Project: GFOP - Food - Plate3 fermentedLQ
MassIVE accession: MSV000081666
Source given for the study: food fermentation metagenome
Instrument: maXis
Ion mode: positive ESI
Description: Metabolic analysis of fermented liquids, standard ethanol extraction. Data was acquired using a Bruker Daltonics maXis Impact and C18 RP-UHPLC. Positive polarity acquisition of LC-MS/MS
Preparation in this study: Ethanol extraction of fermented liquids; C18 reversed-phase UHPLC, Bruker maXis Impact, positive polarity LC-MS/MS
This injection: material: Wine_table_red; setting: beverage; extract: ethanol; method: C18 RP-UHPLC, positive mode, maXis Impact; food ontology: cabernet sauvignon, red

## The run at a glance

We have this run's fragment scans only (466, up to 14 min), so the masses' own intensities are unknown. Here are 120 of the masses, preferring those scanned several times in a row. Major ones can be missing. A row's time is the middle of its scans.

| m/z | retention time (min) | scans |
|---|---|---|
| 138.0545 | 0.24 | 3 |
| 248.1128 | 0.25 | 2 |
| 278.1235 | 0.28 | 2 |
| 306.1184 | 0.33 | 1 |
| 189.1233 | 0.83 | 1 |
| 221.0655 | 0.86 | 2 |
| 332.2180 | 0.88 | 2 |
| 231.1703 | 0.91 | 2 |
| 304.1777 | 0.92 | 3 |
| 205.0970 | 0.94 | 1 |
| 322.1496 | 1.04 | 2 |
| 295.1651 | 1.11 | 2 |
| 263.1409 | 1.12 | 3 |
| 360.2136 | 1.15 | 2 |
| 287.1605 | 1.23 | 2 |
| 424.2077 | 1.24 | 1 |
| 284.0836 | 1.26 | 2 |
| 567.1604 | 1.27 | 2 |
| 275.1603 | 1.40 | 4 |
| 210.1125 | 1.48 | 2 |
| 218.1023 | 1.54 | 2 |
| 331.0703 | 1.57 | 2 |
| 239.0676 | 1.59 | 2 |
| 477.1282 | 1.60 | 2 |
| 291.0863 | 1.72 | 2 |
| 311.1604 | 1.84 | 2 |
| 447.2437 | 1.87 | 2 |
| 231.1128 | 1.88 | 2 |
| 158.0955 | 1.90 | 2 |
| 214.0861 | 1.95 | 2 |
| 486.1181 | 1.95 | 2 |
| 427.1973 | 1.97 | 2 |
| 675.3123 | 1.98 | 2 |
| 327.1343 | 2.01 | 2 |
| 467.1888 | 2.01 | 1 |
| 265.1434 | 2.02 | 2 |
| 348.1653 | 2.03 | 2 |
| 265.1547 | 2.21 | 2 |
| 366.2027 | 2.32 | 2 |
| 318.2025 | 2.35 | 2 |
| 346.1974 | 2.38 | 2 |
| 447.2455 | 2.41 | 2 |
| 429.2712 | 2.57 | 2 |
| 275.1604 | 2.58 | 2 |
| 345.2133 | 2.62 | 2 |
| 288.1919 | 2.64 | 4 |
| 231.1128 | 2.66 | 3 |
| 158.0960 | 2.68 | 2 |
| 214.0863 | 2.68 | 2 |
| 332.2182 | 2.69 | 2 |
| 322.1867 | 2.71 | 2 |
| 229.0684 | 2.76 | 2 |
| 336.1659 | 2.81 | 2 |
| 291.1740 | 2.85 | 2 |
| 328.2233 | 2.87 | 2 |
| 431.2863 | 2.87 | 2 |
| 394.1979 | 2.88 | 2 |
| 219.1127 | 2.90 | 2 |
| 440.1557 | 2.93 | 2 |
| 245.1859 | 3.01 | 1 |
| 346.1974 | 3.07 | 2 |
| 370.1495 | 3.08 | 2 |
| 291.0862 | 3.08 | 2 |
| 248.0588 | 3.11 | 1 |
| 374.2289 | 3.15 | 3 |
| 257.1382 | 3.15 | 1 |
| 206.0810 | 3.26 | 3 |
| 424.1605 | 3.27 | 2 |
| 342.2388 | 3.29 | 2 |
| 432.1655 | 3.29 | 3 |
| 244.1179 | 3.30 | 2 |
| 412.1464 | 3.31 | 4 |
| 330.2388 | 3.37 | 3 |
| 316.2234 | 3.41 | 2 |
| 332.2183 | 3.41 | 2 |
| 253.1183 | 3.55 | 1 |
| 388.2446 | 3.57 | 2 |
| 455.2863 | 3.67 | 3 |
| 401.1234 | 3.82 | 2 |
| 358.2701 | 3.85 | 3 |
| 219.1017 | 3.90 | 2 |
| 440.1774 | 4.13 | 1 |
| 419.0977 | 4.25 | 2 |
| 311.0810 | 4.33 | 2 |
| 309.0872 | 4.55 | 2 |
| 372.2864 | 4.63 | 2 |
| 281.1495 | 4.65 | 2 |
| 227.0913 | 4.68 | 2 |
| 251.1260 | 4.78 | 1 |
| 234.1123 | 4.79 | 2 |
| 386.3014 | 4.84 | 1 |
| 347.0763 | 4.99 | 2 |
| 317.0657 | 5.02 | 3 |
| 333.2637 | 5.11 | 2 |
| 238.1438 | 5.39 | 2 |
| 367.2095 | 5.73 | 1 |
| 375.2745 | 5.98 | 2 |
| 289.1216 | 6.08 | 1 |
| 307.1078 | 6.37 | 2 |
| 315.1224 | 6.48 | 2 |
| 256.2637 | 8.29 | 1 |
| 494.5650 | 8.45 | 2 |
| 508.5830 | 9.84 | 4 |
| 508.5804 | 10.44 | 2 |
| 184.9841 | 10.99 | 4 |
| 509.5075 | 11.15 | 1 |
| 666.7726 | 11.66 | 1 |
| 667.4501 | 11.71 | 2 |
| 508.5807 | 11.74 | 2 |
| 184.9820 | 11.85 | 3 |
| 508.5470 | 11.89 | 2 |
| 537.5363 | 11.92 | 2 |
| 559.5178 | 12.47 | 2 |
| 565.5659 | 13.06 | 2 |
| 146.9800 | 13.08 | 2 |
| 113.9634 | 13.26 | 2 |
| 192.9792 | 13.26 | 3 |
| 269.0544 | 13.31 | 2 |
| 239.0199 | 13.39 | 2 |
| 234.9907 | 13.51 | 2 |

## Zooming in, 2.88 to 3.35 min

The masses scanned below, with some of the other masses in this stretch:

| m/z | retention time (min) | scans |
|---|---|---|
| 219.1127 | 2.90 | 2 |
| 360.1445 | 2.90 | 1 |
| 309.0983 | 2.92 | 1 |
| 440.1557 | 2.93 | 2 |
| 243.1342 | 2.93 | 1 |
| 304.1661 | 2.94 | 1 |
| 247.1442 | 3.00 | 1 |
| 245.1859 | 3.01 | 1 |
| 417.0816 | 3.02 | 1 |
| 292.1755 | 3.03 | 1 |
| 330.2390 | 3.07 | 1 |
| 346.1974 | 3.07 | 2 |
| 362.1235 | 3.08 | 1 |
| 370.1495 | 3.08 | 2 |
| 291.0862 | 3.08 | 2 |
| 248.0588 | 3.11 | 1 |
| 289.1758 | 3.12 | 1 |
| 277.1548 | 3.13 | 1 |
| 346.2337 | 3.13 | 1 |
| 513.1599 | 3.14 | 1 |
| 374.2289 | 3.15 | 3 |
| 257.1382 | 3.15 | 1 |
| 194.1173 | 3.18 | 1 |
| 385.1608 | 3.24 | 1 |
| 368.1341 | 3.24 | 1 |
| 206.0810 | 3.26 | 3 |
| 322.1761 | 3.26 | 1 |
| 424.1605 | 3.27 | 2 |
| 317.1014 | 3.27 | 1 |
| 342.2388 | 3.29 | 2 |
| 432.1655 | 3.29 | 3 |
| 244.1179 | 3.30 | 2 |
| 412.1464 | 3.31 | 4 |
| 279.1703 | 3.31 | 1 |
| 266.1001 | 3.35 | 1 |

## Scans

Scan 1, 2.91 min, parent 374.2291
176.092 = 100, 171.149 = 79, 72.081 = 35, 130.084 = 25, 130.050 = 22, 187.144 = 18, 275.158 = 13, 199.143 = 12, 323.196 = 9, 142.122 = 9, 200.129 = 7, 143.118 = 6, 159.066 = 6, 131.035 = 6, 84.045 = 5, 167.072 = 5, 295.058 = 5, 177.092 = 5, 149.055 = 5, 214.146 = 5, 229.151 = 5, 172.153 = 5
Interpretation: Mass differences fit C8H13NO5 to 171.149. Small ions: 171.149 C9H19N2O+, 142.122 C8H16NO+, 84.045 C4H6NO+.

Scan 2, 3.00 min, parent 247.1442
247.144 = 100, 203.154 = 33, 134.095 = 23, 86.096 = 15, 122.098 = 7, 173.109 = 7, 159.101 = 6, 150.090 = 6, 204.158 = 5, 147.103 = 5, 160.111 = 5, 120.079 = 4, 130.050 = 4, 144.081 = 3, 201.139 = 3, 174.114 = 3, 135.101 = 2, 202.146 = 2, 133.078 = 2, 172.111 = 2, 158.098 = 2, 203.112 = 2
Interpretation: Tentative composition C14H19N2O2+.

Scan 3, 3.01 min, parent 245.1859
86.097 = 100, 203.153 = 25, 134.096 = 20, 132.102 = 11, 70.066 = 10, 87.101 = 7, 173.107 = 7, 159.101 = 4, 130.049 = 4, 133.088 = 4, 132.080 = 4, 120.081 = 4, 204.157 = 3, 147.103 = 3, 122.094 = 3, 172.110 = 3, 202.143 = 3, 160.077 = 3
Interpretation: C12H25N2O3+; most likely C12H24N2O3 as [M+H]+. No structure assigned. Confidence 0.88. Likely class: Carboxylic acids and derivatives.
Chance of each structure for C12H24N2O3 [M+H]+:
- 0.13 Leucylleucine, CC(C)CC(N)C(=O)NC(CC(C)C)C(=O)O
- 0.07 H-Leu-Ile-OH, CCC(C)C(NC(=O)C(N)CC(C)C)C(=O)O
- 0.80 not listed

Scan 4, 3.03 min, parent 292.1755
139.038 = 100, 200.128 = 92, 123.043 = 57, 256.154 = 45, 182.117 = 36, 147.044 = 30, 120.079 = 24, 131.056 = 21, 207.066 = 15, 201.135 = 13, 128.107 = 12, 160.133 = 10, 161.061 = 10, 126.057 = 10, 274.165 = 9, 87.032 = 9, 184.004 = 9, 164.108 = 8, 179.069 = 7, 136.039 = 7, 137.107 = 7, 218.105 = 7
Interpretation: C13H26NO6+; most likely C13H25NO6 as [M+H]+. No structure assigned. Confidence 0.76.

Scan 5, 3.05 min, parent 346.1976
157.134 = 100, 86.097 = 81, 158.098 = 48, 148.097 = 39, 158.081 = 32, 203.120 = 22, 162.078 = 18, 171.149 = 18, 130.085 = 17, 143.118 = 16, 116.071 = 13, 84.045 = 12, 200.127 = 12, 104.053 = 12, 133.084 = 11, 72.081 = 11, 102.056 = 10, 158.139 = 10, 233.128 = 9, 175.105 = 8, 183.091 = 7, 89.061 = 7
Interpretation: Tentative composition C15H28N3O6+. Confidence 0.55.

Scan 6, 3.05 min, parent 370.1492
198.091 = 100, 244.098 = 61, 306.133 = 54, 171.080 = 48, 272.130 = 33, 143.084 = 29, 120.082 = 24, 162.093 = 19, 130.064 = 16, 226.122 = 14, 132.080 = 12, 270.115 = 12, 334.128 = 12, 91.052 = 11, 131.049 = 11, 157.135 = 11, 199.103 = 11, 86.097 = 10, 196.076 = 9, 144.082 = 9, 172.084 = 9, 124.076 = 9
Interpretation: Mass differences fit 2 H2O to 334.128, CH2O2 + H2O to 306.133.

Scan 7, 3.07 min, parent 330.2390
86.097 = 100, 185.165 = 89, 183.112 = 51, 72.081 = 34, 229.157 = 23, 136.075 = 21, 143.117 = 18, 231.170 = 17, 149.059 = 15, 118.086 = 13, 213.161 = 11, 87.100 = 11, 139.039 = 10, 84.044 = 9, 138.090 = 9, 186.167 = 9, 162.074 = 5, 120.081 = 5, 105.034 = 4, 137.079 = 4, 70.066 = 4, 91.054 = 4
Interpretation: C16H32N3O4+; most likely C16H31N3O4 as [M+H]+. No structure assigned. Confidence 0.94.
Chance of each structure for C16H31N3O4 [M+H]+:
- 0.11 Leu-Val-Val, CC(C)CC(N)C(=O)NC(C(=O)NC(C(=O)O)C(C)C)C(C)C
- 0.05 Ile-Val-Val, CCC(C)C(N)C(=O)NC(C(=O)NC(C(=O)O)C(C)C)C(C)C
- 0.05 Val-Ile-Val, CCC(C)C(NC(=O)C(N)C(C)C)C(=O)NC(C(=O)O)C(C)C
- 0.03 Val-Leu-Val, CC(C)CC(NC(=O)C(N)C(C)C)C(=O)NC(C(=O)O)C(C)C
- 0.76 not listed

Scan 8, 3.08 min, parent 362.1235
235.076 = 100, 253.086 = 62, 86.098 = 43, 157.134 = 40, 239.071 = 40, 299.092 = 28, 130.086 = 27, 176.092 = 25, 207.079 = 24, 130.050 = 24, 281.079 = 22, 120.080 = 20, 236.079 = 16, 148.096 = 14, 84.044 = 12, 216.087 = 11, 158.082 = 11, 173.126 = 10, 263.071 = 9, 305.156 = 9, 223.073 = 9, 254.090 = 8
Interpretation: Tentative composition C18H20NO7+. Confidence 0.80.

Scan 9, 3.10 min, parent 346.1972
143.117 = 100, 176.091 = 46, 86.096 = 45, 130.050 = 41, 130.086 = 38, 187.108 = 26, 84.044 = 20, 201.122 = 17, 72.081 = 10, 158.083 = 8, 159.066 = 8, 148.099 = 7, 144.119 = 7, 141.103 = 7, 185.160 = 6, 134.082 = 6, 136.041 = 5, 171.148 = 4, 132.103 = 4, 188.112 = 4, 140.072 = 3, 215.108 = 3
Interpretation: Assigned product ions: 176.091 C7H14NO4+, 143.117 C7H15N2O+, 86.096 C5H12N+. Tentative composition C15H28N3O6+. Confidence 0.84.

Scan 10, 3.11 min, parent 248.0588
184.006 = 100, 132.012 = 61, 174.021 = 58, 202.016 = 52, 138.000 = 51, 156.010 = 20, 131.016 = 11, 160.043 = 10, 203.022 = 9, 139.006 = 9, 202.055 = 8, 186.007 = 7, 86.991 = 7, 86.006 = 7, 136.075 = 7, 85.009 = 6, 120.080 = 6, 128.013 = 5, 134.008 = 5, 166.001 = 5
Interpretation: C9H14NO5S+; most likely C9H13NO5S as [M+H]+. No structure assigned. Confidence 0.82.

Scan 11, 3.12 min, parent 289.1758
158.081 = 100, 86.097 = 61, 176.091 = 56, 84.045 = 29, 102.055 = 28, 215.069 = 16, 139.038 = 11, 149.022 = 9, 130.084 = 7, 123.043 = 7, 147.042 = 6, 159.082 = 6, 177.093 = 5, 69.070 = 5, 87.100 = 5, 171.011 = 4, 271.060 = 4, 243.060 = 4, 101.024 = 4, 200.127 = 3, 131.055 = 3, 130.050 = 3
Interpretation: Tentative composition C13H25N2O5+. This spectrum alone may not be enough to confirm it. Confidence 0.61.

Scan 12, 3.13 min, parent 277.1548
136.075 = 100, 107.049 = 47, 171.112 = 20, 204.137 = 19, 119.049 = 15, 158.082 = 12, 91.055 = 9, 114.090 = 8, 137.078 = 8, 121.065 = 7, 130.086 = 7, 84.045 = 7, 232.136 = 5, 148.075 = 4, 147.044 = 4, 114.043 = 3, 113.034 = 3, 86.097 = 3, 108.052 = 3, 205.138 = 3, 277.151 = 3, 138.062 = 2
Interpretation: Diagnostic: 136.075 tyrosine immonium, 107.049 hydroxybenzyl, 91.055 benzyl/tropylium. Tentative: Cyclo(Tyr-Leu) (C15H20N2O3, [M+H]+), CC(C)CC1NC(=O)C(Cc2ccc(O)cc2)NC1=O, or a close isomer. (Organic acids and derivatives / Carboxylic acids and derivatives)

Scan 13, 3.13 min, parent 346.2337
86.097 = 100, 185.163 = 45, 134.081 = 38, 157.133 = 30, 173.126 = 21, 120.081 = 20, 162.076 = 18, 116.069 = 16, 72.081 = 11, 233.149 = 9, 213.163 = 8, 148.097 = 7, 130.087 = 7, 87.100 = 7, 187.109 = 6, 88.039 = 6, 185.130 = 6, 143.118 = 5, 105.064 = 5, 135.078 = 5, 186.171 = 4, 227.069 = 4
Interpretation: C16H32N3O5+; most likely C16H31N3O5 as [M+H]+. No structure assigned. Confidence 0.78.

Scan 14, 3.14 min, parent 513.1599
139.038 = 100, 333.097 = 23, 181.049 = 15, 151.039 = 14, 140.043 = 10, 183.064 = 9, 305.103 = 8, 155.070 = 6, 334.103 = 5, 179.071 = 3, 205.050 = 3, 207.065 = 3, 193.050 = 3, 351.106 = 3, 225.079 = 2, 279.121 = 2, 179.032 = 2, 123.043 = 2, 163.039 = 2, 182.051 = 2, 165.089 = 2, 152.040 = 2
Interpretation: C23H29O13+; most likely C23H28O13 as [M+H]+. No structure assigned. Confidence 0.98. Likely class: Flavonoids.

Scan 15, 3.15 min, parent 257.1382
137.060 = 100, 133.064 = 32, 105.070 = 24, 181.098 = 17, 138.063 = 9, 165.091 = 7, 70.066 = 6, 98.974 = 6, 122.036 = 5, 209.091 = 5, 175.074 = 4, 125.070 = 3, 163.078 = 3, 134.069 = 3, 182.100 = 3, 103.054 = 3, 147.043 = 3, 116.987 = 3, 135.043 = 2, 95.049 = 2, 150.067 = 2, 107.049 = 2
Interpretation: C13H21O5+; most likely C13H20O5 as [M+H]+. No structure assigned. Confidence 0.95.
Chance of each structure for C13H20O5 [M+H]+:
- 0.50 2-[4-(3-Hydroxypropyl)-2-methoxyphenoxy]-1,3-propanediol, COc1cc(CCCO)ccc1OC(CO)CO
- 0.50 not listed

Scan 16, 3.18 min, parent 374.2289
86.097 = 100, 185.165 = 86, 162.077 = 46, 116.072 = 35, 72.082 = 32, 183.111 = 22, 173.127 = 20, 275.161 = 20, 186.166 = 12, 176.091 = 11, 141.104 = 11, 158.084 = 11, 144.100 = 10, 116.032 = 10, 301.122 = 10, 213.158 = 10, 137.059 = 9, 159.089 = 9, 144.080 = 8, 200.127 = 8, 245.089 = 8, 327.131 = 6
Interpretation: C17H32N3O6+; most likely C17H31N3O6 as [M+H]+. No structure assigned. Confidence 0.80.

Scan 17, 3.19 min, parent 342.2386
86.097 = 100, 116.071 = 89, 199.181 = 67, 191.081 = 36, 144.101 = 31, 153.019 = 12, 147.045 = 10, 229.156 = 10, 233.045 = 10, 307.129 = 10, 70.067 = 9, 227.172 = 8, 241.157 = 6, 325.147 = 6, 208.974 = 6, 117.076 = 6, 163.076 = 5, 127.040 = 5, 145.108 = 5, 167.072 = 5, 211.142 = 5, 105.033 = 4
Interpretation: Tentatively Ile-Ile-Pro, CCC(C)C(N)C(=O)NC(C(=O)N1CCCC1C(=O)O)C(C)CC or a related isomer (C17H31N3O4, [M+H]+). A better scan would help confirm this. Confidence 0.51.
Chance of each structure for C17H31N3O4 [M+H]+:
- 0.06 Ile-Ile-Pro, CCC(C)C(N)C(=O)NC(C(=O)N1CCCC1C(=O)O)C(C)CC
- 0.04 Ile-Leu-Pro, CCC(C)C(N)C(=O)NC(CC(C)C)C(=O)N1CCCC1C(=O)O
- 0.90 not listed

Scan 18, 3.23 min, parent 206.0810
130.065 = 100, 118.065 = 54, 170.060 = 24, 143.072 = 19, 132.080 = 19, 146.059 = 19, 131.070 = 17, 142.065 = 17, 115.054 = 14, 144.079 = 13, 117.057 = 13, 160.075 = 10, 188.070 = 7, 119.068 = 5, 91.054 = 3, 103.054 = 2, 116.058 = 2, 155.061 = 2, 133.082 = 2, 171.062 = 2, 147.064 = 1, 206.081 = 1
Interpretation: Fragment formulas: 170.060 C11H8NO+, 132.080 C9H10N+, 130.065 C9H8N+, 118.065 C8H8N+. Putatively Indolelactic acid (C11H11NO3, [M+H]+): O=C(O)C(O)Cc1c[nH]c2ccccc12. Compound class: Organoheterocyclic compounds > Indoles and derivatives.

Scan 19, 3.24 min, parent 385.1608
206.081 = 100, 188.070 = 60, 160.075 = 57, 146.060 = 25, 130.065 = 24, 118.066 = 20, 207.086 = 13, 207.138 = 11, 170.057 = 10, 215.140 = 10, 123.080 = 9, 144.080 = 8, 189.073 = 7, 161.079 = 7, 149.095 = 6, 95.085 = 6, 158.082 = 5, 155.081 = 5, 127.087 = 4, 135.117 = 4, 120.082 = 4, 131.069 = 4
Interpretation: C17H25N2O8+; most likely C17H21NO8 as [M+NH4]+. No structure assigned. Confidence 0.96.
Chance of each structure for C17H21NO8 [M+NH4]+:
- 0.12 O=C(O)C(Cc1c[nH]c2ccccc12)OC1OC(CO)C(O)C(O)C1O (in silico)
- 0.88 not listed

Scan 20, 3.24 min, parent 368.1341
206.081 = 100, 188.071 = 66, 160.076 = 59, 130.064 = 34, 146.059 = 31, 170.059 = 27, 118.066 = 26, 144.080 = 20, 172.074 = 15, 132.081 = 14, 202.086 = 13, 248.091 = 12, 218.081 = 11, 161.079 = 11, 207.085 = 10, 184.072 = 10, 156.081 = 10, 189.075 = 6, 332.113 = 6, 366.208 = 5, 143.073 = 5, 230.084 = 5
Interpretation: Comes out with scan 19, and together they fit one molecule, C17H21NO8, as [M+NH4]+ there and [M+H]+ here. The ion is then C17H22NO8+.
Chance of each structure for C17H21NO8 [M+H]+:
- 0.17 O=C(O)C(O)Cc1cn(C2OC(CO)C(O)C(O)C2O)c2ccccc12 (in silico)
- 0.83 not listed

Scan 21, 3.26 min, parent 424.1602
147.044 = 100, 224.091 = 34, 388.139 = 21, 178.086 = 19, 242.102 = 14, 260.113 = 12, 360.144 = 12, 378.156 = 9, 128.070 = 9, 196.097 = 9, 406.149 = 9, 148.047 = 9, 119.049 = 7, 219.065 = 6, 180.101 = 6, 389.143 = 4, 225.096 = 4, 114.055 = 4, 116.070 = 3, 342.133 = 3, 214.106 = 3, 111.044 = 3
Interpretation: Assigned product ions: 388.139 C20H22NO7+, 224.091 C11H14NO4+, 147.044 C9H7O2+. C20H26NO9+; most likely C20H25NO9 as [M+H]+. No structure assigned. Confidence 0.99.
Chance of each structure for C20H25NO9 [M+H]+:
- 0.10 O=C(C=Cc1ccc(O)cc1)OCC1OC(O)(CN2CCCC2C(=O)O)C(O)C1O (in silico)
- 0.04 O=C(C=Cc1ccc(O)cc1)OC1COC(O)(CN2CCCC2C(=O)O)C(O)C1O (in silico)
- 0.86 not listed

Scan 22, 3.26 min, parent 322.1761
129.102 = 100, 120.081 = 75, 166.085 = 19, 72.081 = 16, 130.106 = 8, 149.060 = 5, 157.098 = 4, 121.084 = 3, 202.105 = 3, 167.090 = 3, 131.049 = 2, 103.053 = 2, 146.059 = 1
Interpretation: Assigned ions: 166.085 C9H12NO2+, 129.102 C6H13N2O+, 120.081 C8H10N+, 72.081 C4H10N+. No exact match. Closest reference: Valylphenylalanine, CC(C)C(N)C(=O)NC(Cc1ccccc1)C(=O)O ([M+H]+ 265.1547), shifted by +57.0215 (+C2H3NO). Likely C16H23N3O4, observed as [M+H]+.

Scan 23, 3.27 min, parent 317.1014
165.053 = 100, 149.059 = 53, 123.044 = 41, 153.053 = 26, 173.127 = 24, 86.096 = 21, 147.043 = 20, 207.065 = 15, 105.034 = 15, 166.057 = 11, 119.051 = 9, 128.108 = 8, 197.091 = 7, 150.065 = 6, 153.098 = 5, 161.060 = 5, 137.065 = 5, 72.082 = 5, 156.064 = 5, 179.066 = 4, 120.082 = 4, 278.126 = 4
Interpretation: Small ions: 123.044 C7H7O2+, 86.096 C5H12N+.

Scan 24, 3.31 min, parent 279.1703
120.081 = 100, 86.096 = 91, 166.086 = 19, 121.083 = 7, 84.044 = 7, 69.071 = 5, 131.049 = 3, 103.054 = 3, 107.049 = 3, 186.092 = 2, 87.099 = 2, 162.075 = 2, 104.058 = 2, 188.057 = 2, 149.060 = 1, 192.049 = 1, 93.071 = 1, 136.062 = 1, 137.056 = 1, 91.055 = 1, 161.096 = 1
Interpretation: Characteristic ions: 120.081 phenylalanine immonium, 86.096 leucine/isoleucine immonium. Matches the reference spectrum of H-Leu-Phe-OH. Formula C15H22N2O3, ion [M+H]+, structure CC(C)CC(N)C(=O)NC(Cc1ccccc1)C(=O)O. Isomers are not excluded. (Organic acids and derivatives > Carboxylic acids and derivatives)

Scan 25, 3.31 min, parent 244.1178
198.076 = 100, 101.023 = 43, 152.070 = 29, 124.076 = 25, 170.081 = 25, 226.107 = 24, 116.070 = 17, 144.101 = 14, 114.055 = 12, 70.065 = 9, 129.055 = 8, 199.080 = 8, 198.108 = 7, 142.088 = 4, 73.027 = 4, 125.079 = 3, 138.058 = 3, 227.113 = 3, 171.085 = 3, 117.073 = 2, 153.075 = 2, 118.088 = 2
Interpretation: [M+H]+ of C11H17NO5; best candidate, uncertain: 1-(4-ethoxy-4-oxobutanoyl)pyrrolidine-2-carboxylic acid, CCOC(=O)CCC(=O)N1CCCC1C(=O)O. Confidence 0.61. Likely class: Carboxylic acids and derivatives.
Chance of each structure for C11H17NO5 [M+H]+:
- 0.61 1-(4-ethoxy-4-oxobutanoyl)pyrrolidine-2-carboxylic acid, CCOC(=O)CCC(=O)N1CCCC1C(=O)O
- 0.06 4-(2-ethoxycarbonylpyrrolidin-1-yl)-4-oxobutanoic acid, CCOC(=O)C1CCCN1C(=O)CCC(=O)O
- 0.33 not listed

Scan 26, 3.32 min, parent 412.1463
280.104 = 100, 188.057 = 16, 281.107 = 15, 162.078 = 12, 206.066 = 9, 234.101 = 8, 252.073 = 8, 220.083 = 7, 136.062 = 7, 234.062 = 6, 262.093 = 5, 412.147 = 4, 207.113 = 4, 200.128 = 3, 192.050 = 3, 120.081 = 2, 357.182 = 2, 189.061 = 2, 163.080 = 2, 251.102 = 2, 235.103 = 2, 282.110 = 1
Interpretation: Assigned ions: 280.104 C11H14N5O4+, 188.057 C8H6N5O+, 162.078 C7H8N5+. C16H22N5O8+; most likely C16H21N5O8 as [M+H]+. No structure assigned. Confidence 0.99. Likely class: Purine nucleosides.
Chance of each structure for C16H21N5O8 [M+H]+:
- 0.17 CCOC(=O)CC(Nc1ncnc2c1ncn2C1OC(CO)C(O)C1O)C(=O)O (in silico)
- 0.05 CCOC(=O)C(CC(=O)O)Nc1ncnc2c1ncn2C1OC(CO)C(O)C1O (in silico)
- 0.78 not listed

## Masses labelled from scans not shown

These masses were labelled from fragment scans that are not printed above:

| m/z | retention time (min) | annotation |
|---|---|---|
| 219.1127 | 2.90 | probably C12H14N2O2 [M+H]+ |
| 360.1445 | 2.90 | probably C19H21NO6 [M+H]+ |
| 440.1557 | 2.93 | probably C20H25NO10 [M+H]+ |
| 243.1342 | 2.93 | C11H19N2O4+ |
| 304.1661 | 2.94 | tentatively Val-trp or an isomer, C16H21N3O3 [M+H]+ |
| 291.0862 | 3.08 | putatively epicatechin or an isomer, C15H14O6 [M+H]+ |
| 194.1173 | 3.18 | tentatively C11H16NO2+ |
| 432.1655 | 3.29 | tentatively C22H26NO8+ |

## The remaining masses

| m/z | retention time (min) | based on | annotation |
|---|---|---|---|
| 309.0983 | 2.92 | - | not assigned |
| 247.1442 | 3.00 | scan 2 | tentatively C14H19N2O2+ |
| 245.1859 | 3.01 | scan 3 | probably C12H24N2O3 [M+H]+ |
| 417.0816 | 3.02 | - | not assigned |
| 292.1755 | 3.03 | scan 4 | probably C13H25NO6 [M+H]+ |
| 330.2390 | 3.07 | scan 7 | probably C16H31N3O4 [M+H]+ |
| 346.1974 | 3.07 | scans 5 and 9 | tentatively C15H28N3O6+ |
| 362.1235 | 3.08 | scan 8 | tentatively C18H20NO7+ |
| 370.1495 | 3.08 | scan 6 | not assigned |
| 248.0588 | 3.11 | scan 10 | probably C9H13NO5S [M+H]+ |
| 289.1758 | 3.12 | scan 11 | tentatively C13H25N2O5+ |
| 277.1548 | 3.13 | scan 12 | tentatively Cyclo(Tyr-Leu) or an isomer, C15H20N2O3 [M+H]+ |
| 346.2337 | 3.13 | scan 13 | probably C16H31N3O5 [M+H]+ |
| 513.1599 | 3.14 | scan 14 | probably C23H28O13 [M+H]+ |
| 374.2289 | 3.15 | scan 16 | probably C17H31N3O6 [M+H]+ |
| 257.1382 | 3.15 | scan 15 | probably C13H20O5 [M+H]+ |
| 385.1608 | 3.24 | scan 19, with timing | probably [M+NH4]+ of the molecule that gives 368.1341 (C17H21NO8) |
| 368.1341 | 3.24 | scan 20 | probably C17H21NO8 [M+H]+ |
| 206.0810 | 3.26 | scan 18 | putatively Indolelactic acid, C11H11NO3 [M+H]+ |
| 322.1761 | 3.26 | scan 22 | probably C16H23N3O4 [M+H]+ |
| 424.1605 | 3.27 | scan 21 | probably C20H25NO9 [M+H]+ |
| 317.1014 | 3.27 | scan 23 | not assigned |
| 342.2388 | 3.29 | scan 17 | tentatively Ile-Ile-Pro or an isomer, C17H31N3O4 [M+H]+ |
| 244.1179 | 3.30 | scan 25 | tentatively 1-(4-ethoxy-4-oxobutanoyl)pyrrolidine-2-carboxylic acid, C11H17NO5 [M+H]+ |
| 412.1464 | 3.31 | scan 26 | probably C16H21N5O8 [M+H]+ |
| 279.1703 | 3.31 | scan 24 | putatively H-Leu-Phe-OH or an isomer, C15H22N2O3 [M+H]+ |
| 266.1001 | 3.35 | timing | probably [M+Na]+ of the molecule that gives 244.1179 (C11H17NO5) |

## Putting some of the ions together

- At 3.24 min, 2 masses probably come from one molecule, C17H21NO8: 368.1341 [M+H]+ and 385.1608 [M+NH4]+.
- At 3.30 min, 2 masses probably come from one molecule, tentatively 1-(4-ethoxy-4-oxobutanoyl)pyrrolidine-2-carboxylic acid (C11H17NO5): 244.1179 [M+H]+ and 266.1001 [M+Na]+.